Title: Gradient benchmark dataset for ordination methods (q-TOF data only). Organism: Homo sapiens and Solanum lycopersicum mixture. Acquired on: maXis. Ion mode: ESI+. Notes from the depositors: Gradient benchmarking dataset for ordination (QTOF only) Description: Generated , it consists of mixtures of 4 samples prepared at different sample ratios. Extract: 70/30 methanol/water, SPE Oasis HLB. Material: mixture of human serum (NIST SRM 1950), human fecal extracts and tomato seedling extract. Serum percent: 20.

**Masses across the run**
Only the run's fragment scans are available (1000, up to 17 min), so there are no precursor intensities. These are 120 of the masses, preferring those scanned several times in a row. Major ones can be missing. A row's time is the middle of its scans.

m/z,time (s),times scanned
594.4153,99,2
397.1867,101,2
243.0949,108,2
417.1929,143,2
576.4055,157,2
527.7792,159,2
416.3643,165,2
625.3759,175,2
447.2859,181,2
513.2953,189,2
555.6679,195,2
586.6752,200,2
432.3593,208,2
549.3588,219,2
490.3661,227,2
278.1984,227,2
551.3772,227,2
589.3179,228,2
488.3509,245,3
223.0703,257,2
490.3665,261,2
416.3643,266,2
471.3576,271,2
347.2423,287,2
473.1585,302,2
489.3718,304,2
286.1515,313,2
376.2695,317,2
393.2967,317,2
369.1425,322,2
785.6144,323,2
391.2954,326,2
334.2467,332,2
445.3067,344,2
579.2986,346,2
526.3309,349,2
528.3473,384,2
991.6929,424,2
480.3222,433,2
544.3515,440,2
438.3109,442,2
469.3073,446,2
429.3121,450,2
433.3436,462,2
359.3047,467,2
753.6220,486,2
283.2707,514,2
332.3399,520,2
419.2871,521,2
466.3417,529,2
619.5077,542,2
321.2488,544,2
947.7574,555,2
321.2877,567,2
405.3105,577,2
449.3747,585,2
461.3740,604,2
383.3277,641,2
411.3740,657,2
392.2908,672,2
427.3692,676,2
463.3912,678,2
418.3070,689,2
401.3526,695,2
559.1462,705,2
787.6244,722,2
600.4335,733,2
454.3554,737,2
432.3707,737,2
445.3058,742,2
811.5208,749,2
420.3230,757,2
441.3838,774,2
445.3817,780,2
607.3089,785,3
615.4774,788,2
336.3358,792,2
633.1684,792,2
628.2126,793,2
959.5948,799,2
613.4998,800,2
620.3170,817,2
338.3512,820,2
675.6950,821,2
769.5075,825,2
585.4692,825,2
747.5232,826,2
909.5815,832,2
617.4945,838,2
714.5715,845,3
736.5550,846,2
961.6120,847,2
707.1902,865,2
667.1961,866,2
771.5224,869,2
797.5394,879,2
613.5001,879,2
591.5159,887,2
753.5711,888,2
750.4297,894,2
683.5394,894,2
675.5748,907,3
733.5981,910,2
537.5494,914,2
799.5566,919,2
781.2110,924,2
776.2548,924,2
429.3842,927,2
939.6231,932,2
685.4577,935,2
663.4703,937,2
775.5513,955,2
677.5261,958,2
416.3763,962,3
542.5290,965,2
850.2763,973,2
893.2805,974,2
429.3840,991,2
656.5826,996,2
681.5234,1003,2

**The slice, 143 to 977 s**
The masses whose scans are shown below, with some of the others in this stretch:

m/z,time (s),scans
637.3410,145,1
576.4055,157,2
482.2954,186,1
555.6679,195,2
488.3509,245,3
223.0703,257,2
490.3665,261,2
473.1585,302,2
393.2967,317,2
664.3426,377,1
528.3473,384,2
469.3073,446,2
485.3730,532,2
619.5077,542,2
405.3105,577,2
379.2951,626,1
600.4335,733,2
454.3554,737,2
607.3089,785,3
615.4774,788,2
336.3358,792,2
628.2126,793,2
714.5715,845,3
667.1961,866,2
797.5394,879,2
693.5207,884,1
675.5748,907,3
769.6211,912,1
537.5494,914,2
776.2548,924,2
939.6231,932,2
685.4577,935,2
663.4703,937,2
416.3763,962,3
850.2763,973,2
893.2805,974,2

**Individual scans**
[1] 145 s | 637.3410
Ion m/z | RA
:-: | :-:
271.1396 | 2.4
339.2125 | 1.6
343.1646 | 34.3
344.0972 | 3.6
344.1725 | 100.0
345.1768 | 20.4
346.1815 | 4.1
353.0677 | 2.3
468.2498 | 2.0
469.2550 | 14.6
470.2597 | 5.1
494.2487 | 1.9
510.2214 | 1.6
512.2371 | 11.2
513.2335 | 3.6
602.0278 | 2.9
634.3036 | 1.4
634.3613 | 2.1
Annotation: Tentative composition C28H54NaO14+. Another ion of the same compound would help confirm this. Confidence 0.53.

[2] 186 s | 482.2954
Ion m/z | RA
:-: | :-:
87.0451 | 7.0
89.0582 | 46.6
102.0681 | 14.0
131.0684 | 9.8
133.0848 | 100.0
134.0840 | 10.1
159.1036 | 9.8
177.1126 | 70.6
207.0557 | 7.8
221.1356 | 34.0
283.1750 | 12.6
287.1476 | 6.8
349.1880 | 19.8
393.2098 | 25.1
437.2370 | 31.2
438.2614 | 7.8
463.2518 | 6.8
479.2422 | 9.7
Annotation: Tentative composition C22H44NO10+. The call may need more than this one scan. Confidence 0.54.
Peak assignments: 87.0451 = C4H7O2+; 89.0582 = C4H9O2+; 131.0684 = C6H11O3+; 133.0848 = C6H13O3+; 177.1126 = C8H17O4+; 221.1356 = C10H21O5+; 283.1750 = C12H27O7+; 393.2098 = C18H33O9+ (loss of C4H11NO); 437.2370 = C20H37O10+ (loss of C2H7N)

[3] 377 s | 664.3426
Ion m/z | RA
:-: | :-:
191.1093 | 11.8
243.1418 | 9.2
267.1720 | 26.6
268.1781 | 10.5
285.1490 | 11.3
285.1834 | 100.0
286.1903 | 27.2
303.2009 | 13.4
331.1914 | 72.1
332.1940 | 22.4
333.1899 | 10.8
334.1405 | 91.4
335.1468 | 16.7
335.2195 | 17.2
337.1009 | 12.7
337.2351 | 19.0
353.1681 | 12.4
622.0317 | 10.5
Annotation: Tentative composition C31H55NO12P+. The call may need more than this one scan. Confidence 0.51.
Peak assignments: 333.1899 = C16H29O7+; 335.2195 = C20H31O4+; 337.2351 = C20H33O4+

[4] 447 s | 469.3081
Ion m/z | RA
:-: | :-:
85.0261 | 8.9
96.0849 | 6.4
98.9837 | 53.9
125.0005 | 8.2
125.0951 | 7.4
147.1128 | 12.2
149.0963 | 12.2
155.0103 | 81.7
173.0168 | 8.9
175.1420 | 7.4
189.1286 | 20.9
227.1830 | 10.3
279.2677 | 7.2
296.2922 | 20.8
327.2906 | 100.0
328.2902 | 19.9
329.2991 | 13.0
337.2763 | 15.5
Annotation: Tentative composition C22H47NO7P+. The selected precursor is its M+1 isotope peak. Confidence 0.62.

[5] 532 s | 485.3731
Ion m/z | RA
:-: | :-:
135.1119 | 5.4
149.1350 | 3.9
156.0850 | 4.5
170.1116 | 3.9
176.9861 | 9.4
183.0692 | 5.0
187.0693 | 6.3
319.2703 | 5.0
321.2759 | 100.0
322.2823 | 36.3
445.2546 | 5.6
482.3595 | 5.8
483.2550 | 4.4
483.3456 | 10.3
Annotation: Tentative composition C23H54N2O6P+. Another ion of the same compound would help confirm this.

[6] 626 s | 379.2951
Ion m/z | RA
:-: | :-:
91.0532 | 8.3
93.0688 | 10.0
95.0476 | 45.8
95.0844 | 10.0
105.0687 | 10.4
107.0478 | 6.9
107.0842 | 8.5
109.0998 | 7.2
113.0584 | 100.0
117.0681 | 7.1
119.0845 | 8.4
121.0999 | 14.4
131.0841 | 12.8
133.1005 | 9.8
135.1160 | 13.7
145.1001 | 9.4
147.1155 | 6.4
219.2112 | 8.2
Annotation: Tentative composition C22H39N2O3+. The call may need more than this one scan. Confidence 0.53.
Peak assignments: 91.0532 = C7H7+; 93.0688 = C7H9+; 95.0476 = C6H7O+; 95.0844 = C7H11+; 105.0687 = C8H9+; 107.0478 = C7H7O+; 107.0842 = C8H11+; 109.0998 = C8H13+; 113.0584 = C6H9O2+; 117.0681 = C9H9+; 119.0845 = C9H11+; 121.0999 = C9H13+; 131.0841 = C10H11+; 133.1005 = C10H13+; 135.1160 = C10H15+; 145.1001 = C11H13+; 147.1155 = C11H15+; 219.2112 = C16H27+

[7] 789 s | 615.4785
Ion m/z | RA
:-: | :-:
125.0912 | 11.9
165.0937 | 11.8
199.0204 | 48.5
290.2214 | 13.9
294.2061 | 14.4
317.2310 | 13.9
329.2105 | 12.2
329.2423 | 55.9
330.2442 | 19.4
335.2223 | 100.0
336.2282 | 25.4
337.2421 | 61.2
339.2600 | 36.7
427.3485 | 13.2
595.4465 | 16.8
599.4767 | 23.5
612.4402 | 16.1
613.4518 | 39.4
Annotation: Tentative composition C39H65O5+. The selected precursor is its M+2 isotope peak.

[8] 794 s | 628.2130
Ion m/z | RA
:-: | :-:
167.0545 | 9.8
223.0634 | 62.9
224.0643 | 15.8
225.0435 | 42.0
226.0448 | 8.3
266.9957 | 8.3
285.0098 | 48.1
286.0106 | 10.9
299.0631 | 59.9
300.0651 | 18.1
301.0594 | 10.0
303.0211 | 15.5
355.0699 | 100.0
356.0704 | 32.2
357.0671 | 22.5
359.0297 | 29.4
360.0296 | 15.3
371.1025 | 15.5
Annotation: Reads as siloxane background ion. A better scan would help confirm this. Confidence 0.93.

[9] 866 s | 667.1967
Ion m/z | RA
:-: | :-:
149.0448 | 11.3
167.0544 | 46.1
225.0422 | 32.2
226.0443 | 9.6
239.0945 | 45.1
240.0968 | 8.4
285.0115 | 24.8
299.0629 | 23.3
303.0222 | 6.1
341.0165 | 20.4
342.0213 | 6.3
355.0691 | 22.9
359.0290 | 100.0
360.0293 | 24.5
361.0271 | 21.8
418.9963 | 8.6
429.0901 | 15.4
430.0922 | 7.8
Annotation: Reads as siloxane background ion. Confidence 0.95.

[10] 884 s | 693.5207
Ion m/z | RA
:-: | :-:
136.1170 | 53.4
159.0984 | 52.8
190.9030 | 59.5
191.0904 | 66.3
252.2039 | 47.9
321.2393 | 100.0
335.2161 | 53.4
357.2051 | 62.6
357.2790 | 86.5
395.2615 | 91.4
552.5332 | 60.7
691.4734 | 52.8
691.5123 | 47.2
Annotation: Tentative composition C39H74NaO8+. Another ion of the same compound would help confirm this. Confidence 0.63.
Peak assignments: 191.0904 = C8H15O5+; 335.2161 = C18H32NaO4+; 395.2615 = C19H39O8+

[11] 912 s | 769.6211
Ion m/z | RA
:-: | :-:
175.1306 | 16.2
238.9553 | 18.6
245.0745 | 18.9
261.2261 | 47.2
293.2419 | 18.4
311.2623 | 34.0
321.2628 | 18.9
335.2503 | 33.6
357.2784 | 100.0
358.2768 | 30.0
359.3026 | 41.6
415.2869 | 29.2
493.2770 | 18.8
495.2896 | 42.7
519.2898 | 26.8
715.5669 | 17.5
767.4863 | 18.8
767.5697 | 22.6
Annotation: Tentative composition C48H82NO6+. The selected precursor is its M+1 isotope peak. Confidence 0.62.

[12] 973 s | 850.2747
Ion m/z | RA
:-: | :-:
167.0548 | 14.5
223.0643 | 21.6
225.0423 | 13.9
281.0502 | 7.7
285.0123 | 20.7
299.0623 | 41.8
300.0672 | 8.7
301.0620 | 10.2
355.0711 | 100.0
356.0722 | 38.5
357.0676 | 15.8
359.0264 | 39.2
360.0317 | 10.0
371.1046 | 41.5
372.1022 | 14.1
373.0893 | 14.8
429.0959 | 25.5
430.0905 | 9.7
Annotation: Reads as siloxane background ion. Confidence 0.95.

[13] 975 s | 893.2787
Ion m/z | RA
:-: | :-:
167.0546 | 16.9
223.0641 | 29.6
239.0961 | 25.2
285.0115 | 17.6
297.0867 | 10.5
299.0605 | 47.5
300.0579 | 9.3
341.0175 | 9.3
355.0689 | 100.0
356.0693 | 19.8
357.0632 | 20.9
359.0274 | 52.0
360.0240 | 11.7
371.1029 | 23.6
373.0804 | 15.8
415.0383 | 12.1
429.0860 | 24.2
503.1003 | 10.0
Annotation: Reads as siloxane background ion. Confidence 0.95.

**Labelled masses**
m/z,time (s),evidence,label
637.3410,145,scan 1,tentatively C28H54NaO14+
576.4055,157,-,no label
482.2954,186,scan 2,tentatively C22H44NO10+
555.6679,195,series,"probably an ethoxylated polymer, one of a series 44.026 Da apart in neutral mass"
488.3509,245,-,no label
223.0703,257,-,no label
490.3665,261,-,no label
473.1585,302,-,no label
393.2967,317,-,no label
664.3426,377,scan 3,tentatively C31H55NO12P+
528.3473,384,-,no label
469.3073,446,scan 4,perhaps an isotope peak of C22H47NO7P+
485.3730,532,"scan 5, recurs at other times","tentatively C23H54N2O6P+ (perhaps background, or a peak's tail)"
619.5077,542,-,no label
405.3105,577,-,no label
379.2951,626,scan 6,tentatively C22H39N2O3+
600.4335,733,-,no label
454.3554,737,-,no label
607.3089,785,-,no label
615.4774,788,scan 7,perhaps an isotope peak of C39H65O5+
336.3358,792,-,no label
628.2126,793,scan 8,probably a siloxane background ion
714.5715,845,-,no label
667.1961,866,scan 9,probably a siloxane background ion
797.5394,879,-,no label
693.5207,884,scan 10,tentatively C39H74NaO8+
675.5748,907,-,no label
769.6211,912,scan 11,perhaps an isotope peak of C48H82NO6+
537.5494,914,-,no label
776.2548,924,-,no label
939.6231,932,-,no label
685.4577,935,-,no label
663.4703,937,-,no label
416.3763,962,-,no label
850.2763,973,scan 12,probably a siloxane background ion
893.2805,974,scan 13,probably a siloxane background ion